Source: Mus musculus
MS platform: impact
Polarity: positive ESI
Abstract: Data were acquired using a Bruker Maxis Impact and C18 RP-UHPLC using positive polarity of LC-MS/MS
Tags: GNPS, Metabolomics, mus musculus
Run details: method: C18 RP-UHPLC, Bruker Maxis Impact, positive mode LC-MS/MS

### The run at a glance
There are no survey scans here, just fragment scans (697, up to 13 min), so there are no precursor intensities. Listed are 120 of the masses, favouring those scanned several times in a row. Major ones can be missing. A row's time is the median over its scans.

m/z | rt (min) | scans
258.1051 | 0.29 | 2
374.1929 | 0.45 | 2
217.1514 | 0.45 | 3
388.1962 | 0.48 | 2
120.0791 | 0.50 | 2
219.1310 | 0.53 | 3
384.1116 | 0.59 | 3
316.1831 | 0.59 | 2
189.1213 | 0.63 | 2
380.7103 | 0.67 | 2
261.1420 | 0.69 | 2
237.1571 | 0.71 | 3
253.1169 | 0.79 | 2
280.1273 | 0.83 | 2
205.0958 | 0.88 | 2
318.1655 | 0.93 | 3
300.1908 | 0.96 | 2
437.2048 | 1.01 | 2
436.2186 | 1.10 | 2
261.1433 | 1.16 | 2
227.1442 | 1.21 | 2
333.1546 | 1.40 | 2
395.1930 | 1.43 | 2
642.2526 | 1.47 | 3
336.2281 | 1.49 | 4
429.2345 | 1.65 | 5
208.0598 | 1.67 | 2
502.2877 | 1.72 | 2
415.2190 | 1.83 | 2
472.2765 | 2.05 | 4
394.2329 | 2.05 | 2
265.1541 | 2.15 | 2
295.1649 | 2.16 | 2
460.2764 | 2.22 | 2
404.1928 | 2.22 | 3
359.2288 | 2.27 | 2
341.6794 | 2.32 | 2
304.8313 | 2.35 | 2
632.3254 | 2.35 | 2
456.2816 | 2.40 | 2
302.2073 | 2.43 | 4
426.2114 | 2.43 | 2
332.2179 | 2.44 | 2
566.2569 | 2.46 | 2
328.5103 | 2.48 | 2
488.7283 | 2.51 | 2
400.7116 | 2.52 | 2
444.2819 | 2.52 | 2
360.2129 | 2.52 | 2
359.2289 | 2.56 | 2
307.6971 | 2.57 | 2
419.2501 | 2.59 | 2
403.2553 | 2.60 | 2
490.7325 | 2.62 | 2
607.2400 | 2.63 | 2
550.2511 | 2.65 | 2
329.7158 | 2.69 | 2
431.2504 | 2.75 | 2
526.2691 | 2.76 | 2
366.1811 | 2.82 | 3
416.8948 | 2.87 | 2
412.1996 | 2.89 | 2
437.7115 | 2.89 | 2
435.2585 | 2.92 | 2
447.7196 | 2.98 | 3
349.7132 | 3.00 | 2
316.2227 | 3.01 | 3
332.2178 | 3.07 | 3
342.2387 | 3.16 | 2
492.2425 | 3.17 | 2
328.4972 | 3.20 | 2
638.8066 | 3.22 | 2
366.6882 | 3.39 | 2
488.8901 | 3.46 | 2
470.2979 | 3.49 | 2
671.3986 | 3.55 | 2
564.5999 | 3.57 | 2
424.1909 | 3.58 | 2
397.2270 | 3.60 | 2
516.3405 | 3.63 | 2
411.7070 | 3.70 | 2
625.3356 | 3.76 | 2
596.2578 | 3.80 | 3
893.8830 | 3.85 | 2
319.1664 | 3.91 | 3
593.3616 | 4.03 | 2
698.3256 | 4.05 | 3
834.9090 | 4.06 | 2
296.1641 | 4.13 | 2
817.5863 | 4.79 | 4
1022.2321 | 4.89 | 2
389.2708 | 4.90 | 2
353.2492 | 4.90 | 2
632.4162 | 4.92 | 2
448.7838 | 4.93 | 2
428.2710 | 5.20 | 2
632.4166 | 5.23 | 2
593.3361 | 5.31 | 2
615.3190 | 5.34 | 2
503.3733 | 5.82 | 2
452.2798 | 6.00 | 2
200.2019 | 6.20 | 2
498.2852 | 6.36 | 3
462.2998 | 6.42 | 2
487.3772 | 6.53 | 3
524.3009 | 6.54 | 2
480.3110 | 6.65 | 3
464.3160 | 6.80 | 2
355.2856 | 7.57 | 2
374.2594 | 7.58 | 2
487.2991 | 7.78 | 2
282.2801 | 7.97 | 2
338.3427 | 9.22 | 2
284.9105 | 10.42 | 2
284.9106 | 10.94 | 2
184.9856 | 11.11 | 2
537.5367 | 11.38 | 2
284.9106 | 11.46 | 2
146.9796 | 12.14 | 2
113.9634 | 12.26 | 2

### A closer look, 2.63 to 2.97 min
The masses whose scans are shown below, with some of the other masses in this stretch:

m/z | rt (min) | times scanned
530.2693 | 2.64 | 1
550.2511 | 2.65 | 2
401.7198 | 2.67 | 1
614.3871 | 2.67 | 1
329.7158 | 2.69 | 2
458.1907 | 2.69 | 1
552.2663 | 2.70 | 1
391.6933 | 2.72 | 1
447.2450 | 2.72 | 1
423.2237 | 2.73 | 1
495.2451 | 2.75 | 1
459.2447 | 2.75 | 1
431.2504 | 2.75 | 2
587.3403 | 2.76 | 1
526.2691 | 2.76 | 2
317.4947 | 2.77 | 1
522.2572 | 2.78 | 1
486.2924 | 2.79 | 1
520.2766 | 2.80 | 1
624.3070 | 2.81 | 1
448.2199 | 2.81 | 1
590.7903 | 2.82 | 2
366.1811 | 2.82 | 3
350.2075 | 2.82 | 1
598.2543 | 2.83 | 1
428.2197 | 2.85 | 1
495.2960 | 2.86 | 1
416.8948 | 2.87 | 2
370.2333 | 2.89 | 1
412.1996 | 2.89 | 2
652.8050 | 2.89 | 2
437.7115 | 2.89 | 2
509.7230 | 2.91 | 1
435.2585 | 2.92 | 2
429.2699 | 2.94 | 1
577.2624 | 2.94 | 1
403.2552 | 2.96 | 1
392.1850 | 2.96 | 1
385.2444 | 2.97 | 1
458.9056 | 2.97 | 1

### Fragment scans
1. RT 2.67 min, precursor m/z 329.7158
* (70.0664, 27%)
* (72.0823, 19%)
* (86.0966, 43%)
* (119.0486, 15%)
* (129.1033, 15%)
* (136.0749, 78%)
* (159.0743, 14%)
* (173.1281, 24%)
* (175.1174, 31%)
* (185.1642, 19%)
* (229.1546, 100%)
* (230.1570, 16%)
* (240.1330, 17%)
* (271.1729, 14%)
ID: By mass alone: 86.0966 C5H12N+. Formula: undetermined. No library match.

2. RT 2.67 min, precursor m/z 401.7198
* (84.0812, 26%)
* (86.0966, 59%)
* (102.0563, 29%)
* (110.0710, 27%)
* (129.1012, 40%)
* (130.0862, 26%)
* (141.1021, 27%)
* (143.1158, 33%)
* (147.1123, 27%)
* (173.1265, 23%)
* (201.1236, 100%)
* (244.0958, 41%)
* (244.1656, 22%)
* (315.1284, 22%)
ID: By mass alone: 147.1123 C6H15N2O2+, 141.1021 C7H13N2O+, 130.0862 C6H12NO2+, 110.0710 C5H8N3+, 86.0966 C5H12N+, 84.0812 C5H10N+. Formula: undetermined. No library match.

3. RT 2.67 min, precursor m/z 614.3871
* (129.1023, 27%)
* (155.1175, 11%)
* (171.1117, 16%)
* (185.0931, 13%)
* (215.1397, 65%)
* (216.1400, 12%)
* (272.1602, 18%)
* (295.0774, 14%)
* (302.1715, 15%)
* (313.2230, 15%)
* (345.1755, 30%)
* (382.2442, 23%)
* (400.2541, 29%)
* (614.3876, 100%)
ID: Tentative composition C28H52N7O8+. (p = 0.69).
Peaks:
- m/z 129.1023 C6H13N2O+
- m/z 155.1175 C8H15N2O+
- m/z 185.0931 C8H13N2O3+
- m/z 215.1397 C10H19N2O3+
- m/z 272.1602 C12H22N3O4+
- m/z 295.0774 C7H13N5O8+•
- m/z 313.2230 C15H29N4O3+
- m/z 400.2541 C18H34N5O5+
- m/z 614.3876 precursor

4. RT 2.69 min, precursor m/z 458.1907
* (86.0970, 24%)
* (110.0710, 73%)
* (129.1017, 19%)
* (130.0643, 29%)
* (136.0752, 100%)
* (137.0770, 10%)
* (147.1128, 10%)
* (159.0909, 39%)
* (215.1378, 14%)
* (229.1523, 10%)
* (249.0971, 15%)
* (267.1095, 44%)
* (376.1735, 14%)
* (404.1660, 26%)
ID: By mass alone: 147.1128 C6H15N2O2+, 110.0710 C5H8N3+, 86.0970 C5H12N+. Formula: undetermined. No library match.

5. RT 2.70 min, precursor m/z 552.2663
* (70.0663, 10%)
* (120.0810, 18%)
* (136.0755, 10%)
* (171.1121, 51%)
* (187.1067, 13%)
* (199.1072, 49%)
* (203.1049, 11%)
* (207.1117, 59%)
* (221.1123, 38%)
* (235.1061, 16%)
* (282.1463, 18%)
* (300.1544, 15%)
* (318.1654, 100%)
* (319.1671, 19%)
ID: C25H38N5O9+; most likely C25H37N5O9 as [M+H]+. No structure assigned. (p = 0.90). Likely class: Polypeptides.
Peaks:
- m/z 136.0755 C8H10NO+
- m/z 171.1121 C8H15N2O2+
- m/z 199.1072 C9H15N2O3+
- m/z 203.1049 C11H13N3O+•
- m/z 207.1117 C9H13N5O+•
- m/z 300.1544 C13H22N3O5+
- m/z 318.1654 C13H24N3O6+
Structure candidates for C25H37N5O9 [M+H]+, most likely first:
- 0.19 CC(O)C(NC(=O)C(NC(=O)C1CCCN1C(=O)C(Cc1ccccc1)NC(=O)C(N)CO)C(C)O)C(=O)O (in silico)
- 0.81 none of these

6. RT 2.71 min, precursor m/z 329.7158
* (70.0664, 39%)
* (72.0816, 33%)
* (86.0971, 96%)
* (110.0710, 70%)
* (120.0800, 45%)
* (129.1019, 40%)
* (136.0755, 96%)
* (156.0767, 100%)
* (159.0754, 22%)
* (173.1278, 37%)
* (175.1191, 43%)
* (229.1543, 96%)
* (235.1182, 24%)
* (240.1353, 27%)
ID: By mass alone: 110.0710 C5H8N3+, 86.0971 C5H12N+. Formula: undetermined. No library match.

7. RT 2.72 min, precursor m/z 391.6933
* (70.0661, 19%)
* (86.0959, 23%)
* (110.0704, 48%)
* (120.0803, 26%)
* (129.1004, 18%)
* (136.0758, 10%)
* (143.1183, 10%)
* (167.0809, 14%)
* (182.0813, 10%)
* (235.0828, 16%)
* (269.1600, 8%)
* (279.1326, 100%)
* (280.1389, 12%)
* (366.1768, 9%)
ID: By mass alone: 143.1183 C7H15N2O+, 136.0758 C8H10NO+, 86.0959 C5H12N+. Formula: undetermined. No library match.

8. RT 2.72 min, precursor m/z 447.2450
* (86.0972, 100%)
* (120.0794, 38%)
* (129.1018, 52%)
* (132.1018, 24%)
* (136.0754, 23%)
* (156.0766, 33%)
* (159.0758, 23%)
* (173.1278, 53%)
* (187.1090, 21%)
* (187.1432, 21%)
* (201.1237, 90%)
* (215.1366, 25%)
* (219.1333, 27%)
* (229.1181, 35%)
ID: Tentative composition C19H35N4O8+. This scan alone may not settle the call. (p = 0.69).
Peaks:
- m/z 86.0972 C5H12N+
- m/z 129.1018 C6H13N2O+
- m/z 132.1018 C6H14NO2+
- m/z 136.0754 C8H10NO+
- m/z 156.0766 C6H10N3O2+
- m/z 159.0758 C6H11N2O3+
- m/z 173.1278 C8H17N2O2+
- m/z 187.1432 C9H19N2O2+
- m/z 201.1237 C9H17N2O3+
- m/z 219.1333 C9H19N2O4+
- m/z 229.1181 C10H17N2O4+

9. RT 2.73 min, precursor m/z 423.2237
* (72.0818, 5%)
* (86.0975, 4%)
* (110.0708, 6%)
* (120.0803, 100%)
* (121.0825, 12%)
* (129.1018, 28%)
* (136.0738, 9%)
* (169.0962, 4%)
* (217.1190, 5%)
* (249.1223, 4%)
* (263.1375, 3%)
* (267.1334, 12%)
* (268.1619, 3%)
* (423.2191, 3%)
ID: C20H31N4O6+; most likely C20H30N4O6 as [M+H]+. No structure assigned. (p = 0.95). Likely class: Polypeptides.
Peaks:
- m/z 72.0818 C4H10N+
- m/z 110.0708 C5H8N3+
- m/z 129.1018 C6H13N2O+
- m/z 217.1190 C9H17N2O4+
- m/z 267.1334 C13H19N2O4+
- m/z 423.2191 precursor
Structure candidates for C20H30N4O6 [M+H]+, most likely first:
- 0.17 CC(C)C(NC(=O)CN)C(=O)NC(Cc1ccccc1)C(=O)NC(C(=O)O)C(C)O (in silico)
- 0.83 none of these

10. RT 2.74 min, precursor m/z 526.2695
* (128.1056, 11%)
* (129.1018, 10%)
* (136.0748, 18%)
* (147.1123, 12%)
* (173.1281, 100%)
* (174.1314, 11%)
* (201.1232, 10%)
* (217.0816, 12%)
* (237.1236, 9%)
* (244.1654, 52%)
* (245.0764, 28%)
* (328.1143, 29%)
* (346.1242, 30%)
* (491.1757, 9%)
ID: By mass alone: 147.1123 C6H15N2O2+. Formula: undetermined. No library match.

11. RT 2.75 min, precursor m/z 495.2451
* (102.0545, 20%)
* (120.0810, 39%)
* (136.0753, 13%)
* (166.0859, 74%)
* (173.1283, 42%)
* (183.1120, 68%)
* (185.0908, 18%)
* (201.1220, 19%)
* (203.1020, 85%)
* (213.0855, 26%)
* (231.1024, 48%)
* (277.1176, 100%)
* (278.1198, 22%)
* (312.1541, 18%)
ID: C23H35N4O8+; most likely C23H34N4O8 as [M+H]+. No structure assigned. (p = 0.97).
Peaks:
- m/z 102.0545 C4H8NO2+
- m/z 136.0753 C8H10NO+
- m/z 166.0859 C9H12NO2+
- m/z 173.1283 C8H17N2O2+
- m/z 183.1120 C9H15N2O2+
- m/z 203.1020 C8H15N2O4+
- m/z 231.1024 C14H15O3+
- m/z 277.1176 C14H17N2O4+
Structure candidates for C23H34N4O8 [M+H]+, most likely first:
- 0.17 CC(C)C(N)C(=O)NC(C(=O)NC(CCC(=O)O)C(=O)NC(Cc1ccccc1)C(=O)O)C(C)O (in silico)
- 0.83 none of these

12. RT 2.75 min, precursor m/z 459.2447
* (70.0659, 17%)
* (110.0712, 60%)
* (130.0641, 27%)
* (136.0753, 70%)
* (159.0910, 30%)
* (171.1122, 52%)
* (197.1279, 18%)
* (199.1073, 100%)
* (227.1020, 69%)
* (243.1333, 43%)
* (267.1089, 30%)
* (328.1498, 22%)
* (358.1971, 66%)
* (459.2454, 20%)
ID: By mass alone: 110.0712 C5H8N3+. Formula: undetermined. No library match.

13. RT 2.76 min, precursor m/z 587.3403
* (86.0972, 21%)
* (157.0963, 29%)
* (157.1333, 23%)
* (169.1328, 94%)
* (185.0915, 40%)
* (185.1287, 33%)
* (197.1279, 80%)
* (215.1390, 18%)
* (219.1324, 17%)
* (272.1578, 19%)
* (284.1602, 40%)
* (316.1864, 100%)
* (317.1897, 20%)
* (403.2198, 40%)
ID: C26H47N6O9+; most likely C26H46N6O9 as [M+H]+. No structure assigned. (p = 0.95).
Peaks:
- m/z 86.0972 C5H12N+
- m/z 157.1333 C8H17N2O+
- m/z 169.1328 C9H17N2O+
- m/z 185.0915 C8H13N2O3+
- m/z 185.1287 C9H17N2O2+
- m/z 197.1279 C10H17N2O2+
- m/z 215.1390 C10H19N2O3+
- m/z 272.1578 C7H22N5O6+
- m/z 284.1602 C13H22N3O4+
- m/z 316.1864 C14H26N3O5+
- m/z 403.2198 C17H31N4O7+

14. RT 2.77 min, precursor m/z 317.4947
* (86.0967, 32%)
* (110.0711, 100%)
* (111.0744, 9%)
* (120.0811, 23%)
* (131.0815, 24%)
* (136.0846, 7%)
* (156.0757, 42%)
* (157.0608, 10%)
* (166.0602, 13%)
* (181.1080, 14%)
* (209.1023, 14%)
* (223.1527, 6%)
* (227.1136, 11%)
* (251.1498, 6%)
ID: By mass alone: 110.0711 C5H8N3+, 86.0967 C5H12N+. Formula: undetermined. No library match.

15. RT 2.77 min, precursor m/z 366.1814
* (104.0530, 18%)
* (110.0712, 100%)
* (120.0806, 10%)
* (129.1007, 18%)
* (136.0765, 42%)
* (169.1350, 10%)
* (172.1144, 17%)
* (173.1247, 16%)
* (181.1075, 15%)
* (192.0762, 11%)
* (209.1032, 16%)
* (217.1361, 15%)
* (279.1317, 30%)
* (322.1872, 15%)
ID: Tentative composition C16H29KN3O4+. This ion alone may not settle the call. (p = 0.52).
Peaks:
- m/z 110.0712 C5H8N3+
- m/z 136.0765 C8H10NO+
- m/z 192.0762 C9H10N3O2+
- m/z 217.1361 C13H22K+

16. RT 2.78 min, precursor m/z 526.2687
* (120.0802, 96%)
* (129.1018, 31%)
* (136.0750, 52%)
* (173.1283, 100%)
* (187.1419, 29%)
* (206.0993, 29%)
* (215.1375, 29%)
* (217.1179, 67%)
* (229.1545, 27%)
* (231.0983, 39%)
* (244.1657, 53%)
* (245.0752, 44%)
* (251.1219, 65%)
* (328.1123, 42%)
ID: Tentative composition C27H36N5O6+. (p = 0.52).
Peaks:
- m/z 129.1018 C6H13N2O+
- m/z 136.0750 C8H10NO+
- m/z 173.1283 C8H17N2O2+
- m/z 217.1179 C9H17N2O4+
- m/z 229.1545 C11H21N2O3+
- m/z 231.0983 C9H15N2O5+
- m/z 244.1657 C11H22N3O3+
- m/z 245.0752 C7H11N5O5+•

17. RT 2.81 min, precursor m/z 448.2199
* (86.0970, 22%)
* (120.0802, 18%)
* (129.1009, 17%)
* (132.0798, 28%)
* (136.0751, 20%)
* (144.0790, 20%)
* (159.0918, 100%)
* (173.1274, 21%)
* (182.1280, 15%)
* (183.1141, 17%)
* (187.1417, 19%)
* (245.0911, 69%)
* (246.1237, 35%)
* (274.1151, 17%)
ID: By mass alone: 159.0918 C10H11N2+, 86.0970 C5H12N+. Formula: undetermined. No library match.

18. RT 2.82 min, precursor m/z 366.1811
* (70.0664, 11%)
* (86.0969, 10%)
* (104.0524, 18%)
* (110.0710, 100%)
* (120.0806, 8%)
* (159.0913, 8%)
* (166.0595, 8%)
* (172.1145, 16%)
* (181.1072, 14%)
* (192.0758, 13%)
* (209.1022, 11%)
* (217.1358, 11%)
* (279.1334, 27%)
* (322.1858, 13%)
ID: Tentative composition C16H29KN3O4+. This ion alone may not settle the call. (p = 0.50).
Peaks:
- m/z 86.0969 C5H12N+
- m/z 110.0710 C5H8N3+
- m/z 159.0913 C10H11N2+
- m/z 217.1358 C13H22K+

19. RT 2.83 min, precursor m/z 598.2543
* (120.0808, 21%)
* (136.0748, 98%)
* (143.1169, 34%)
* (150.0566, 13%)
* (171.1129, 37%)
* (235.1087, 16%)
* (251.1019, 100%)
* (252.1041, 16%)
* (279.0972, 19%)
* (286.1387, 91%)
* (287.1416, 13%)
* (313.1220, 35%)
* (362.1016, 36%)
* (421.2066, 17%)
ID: C26H40N5O9S+; most likely C26H39N5O9S as [M+H]+. No structure assigned. (p = 0.98). Likely class: Polypeptides.
Peaks:
- m/z 171.1129 C8H15N2O2+
- m/z 235.1087 C12H15N2O3+
- m/z 251.1019 C12H15N2O4+
- m/z 279.0972 C13H15N2O5+
- m/z 362.1016 C13H20N3O7S+
Structure candidates for C26H39N5O9S [M+H]+, most likely first:
- 0.16 CSCCC(NC(=O)C(Cc1ccc(O)cc1)NC(=O)C(CC(=O)O)NC(=O)C(C)NC(=O)C(N)C(C)C)C(=O)O (in silico)
- 0.84 none of these

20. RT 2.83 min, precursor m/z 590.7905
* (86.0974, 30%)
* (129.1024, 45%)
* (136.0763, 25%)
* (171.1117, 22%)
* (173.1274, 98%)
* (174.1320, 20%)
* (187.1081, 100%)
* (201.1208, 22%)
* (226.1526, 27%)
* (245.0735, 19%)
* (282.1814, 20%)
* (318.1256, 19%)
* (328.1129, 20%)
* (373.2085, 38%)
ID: By mass alone: 136.0763 C8H10NO+, 129.1024 C6H13N2O+. Formula: undetermined. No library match.

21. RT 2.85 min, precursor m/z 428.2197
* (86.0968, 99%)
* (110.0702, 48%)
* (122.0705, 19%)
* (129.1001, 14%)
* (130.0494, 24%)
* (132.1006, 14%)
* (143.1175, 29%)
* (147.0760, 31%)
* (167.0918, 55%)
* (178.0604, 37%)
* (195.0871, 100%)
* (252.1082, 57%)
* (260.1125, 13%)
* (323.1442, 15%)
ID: By mass alone: 147.0760 C5H11N2O3+, 130.0494 C5H8NO3+, 86.0968 C5H12N+. Formula: undetermined. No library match.

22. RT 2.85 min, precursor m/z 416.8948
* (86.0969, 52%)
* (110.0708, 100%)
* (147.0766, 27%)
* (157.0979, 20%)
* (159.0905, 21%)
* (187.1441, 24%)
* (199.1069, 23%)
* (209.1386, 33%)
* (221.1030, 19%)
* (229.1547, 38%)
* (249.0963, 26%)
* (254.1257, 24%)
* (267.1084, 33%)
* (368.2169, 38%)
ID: By mass alone: 147.0766 C5H11N2O3+, 110.0708 C5H8N3+, 86.0969 C5H12N+. Formula: undetermined. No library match.

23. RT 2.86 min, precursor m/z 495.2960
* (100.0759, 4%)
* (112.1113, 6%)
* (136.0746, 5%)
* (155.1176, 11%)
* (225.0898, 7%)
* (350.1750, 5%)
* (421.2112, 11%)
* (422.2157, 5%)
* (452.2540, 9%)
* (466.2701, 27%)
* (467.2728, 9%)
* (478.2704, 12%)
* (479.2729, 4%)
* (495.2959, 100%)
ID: C28H39N4O4+; most likely C28H38N4O4 as [M+H]+. No structure assigned. (p = 0.94).
Peaks:
- m/z 100.0759 C5H10NO+
- m/z 112.1113 C7H14N+
- m/z 136.0746 C6H8N4+•
- m/z 155.1176 C8H15N2O+
- m/z 225.0898 C13H11N3O+•
- m/z 350.1750 C22H24NO3+
- m/z 421.2112 C25H29N2O4+
- m/z 452.2540 C26H34N3O4+
- m/z 466.2701 C27H36N3O4+
- m/z 478.2704 C28H36N3O4+
- m/z 495.2959 precursor
Structure candidates for C28H38N4O4 [M+H]+, most likely first:
- 0.14 O=C1CC2NCCCNCCCCN(CCCN1)C(=O)CCc1ccc(O)c(c1)Oc1ccc2cc1 (in silico)
- 0.03 O=C1CC2NCCCNCCCCN(CCCN1)C(=O)C(Cc1ccc(O)cc1)c1cc2ccc1O (in silico)
- 0.83 none of these

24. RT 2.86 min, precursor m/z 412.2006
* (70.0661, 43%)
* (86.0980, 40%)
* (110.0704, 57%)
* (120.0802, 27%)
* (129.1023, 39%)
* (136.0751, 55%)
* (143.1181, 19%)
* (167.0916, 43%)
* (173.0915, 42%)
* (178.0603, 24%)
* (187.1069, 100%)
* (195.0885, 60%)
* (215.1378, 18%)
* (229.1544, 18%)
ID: By mass alone: 173.0915 C7H13N2O3+, 167.0916 C6H15O5+, 143.1181 C7H15N2O+, 129.1023 C6H13N2O+. Formula: undetermined. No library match.

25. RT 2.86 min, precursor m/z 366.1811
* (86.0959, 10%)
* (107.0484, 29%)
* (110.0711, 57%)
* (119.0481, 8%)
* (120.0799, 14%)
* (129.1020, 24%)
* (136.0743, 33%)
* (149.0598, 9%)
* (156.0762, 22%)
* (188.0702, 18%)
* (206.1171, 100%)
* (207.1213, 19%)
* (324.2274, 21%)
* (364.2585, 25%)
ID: Tentative composition C16H29KN3O4+. This ion alone may not settle the call. (p = 0.50).
Peaks:
- m/z 86.0959 C5H12N+
- m/z 107.0484 C7H7O+
- m/z 110.0711 C5H8N3+
- m/z 129.1020 C6H13N2O+
- m/z 149.0598 C9H9O2+
- m/z 156.0762 C6H10N3O2+
- m/z 188.0702 C11H10NO2+
- m/z 206.1171 C12H16NO2+

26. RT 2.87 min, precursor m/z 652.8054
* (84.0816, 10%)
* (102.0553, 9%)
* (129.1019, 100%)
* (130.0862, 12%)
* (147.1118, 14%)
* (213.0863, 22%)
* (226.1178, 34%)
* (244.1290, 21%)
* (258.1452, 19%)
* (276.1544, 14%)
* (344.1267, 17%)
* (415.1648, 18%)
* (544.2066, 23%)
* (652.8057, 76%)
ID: By mass alone: 130.0862 C6H12NO2+, 102.0553 C4H8NO2+. Formula: undetermined. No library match.

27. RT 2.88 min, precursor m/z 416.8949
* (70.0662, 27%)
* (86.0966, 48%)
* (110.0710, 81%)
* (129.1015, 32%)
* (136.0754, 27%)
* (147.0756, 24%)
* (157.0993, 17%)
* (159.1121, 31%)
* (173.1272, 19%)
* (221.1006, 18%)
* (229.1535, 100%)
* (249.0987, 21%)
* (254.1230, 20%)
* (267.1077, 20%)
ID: By mass alone: 110.0710 C5H8N3+, 86.0966 C5H12N+. Formula: undetermined. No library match.

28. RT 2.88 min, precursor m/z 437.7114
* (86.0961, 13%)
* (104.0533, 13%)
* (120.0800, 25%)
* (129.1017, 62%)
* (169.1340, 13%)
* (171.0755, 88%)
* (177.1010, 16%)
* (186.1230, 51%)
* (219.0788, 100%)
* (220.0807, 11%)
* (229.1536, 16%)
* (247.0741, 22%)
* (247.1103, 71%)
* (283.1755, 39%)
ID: By mass alone: 169.1340 C9H17N2O+, 86.0961 C5H12N+. Formula: undetermined. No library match.

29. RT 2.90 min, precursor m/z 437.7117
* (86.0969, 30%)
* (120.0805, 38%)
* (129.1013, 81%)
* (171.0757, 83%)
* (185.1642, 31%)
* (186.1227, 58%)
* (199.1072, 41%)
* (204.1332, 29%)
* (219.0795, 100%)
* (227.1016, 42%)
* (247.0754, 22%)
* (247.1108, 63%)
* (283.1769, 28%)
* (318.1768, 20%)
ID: By mass alone: 86.0969 C5H12N+. Formula: undetermined. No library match.

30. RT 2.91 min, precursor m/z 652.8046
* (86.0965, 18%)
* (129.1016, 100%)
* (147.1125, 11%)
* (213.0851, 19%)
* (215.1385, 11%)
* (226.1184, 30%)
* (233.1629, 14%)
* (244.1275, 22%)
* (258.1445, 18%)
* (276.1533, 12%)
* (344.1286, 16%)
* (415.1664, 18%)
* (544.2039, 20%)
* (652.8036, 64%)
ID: By mass alone: 147.1125 C6H15N2O2+, 86.0965 C5H12N+. Formula: undetermined. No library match.

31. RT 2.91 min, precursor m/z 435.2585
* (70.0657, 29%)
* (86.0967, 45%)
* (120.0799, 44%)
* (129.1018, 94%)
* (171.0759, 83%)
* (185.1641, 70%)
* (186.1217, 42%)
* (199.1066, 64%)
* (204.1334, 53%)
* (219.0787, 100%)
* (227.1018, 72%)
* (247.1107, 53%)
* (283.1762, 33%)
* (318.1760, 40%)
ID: By mass alone: 171.0759 C7H11N2O3+, 86.0967 C5H12N+, 70.0657 C4H8N+. Formula: undetermined. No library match.

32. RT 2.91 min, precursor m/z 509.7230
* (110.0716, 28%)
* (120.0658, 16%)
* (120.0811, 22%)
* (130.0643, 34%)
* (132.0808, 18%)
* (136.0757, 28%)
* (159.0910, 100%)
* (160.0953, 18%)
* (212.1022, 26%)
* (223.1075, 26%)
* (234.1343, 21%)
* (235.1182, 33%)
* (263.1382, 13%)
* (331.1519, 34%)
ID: By mass alone: 136.0757 C8H10NO+, 132.0808 C9H10N+, 110.0716 C5H8N3+. Formula: undetermined. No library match.

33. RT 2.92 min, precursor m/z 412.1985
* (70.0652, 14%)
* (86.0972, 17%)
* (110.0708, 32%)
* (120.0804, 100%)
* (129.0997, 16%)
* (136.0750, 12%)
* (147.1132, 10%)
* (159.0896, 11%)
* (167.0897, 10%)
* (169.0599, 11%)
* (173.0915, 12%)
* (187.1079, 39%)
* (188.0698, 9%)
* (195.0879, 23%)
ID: By mass alone: 173.0915 C7H13N2O3+, 147.1132 C6H15N2O2+, 110.0708 C5H8N3+, 86.0972 C5H12N+, 70.0652 C4H8N+. Formula: undetermined. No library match.

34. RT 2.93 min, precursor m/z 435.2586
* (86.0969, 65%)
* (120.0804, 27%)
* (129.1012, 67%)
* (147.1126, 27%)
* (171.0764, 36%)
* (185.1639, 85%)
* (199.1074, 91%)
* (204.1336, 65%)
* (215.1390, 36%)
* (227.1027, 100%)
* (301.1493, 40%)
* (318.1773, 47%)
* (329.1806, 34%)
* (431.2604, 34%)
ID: By mass alone: 171.0764 C7H11N2O3+, 147.1126 C6H15N2O2+, 86.0969 C5H12N+. Formula: undetermined. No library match.

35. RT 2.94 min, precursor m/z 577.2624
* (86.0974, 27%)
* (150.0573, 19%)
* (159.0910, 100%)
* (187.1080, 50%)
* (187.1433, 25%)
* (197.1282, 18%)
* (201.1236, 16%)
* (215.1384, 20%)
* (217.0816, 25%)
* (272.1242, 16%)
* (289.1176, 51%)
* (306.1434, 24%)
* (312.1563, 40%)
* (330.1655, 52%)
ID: Formula: undetermined. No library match.

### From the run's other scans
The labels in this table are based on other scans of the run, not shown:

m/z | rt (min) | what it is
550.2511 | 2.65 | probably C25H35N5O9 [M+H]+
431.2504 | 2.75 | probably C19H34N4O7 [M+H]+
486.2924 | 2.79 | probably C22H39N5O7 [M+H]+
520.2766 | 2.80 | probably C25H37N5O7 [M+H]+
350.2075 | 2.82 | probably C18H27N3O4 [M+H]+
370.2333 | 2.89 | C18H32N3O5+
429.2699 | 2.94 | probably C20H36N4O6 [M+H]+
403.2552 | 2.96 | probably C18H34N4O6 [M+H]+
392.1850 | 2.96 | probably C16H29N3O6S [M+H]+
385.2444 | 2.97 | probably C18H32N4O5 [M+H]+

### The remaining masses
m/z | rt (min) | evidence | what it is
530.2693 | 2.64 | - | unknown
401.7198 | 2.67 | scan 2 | unknown
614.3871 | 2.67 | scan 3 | tentatively C28H52N7O8+
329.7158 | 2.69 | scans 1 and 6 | unknown
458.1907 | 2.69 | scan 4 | unknown
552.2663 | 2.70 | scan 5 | probably C25H37N5O9 [M+H]+
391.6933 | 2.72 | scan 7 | unknown
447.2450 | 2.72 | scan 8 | tentatively C19H35N4O8+
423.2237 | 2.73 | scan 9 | probably C20H30N4O6 [M+H]+
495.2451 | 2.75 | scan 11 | probably C23H34N4O8 [M+H]+
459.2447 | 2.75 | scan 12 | unknown
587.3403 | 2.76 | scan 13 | probably C26H46N6O9 [M+H]+
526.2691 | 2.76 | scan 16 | tentatively C27H36N5O6+
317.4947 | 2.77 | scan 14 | unknown
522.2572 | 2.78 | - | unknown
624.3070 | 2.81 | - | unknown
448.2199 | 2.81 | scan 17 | unknown
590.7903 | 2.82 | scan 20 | unknown
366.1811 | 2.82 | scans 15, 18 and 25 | tentatively C16H29KN3O4+
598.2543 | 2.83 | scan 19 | probably C26H39N5O9S [M+H]+
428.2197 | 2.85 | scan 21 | unknown
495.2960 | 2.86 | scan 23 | probably C28H38N4O4 [M+H]+
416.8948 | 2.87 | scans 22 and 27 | unknown
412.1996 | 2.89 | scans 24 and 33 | unknown
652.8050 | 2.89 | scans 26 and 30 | unknown
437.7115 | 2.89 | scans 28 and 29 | unknown
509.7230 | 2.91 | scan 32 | unknown
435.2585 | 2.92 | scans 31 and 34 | unknown
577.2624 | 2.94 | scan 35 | unknown
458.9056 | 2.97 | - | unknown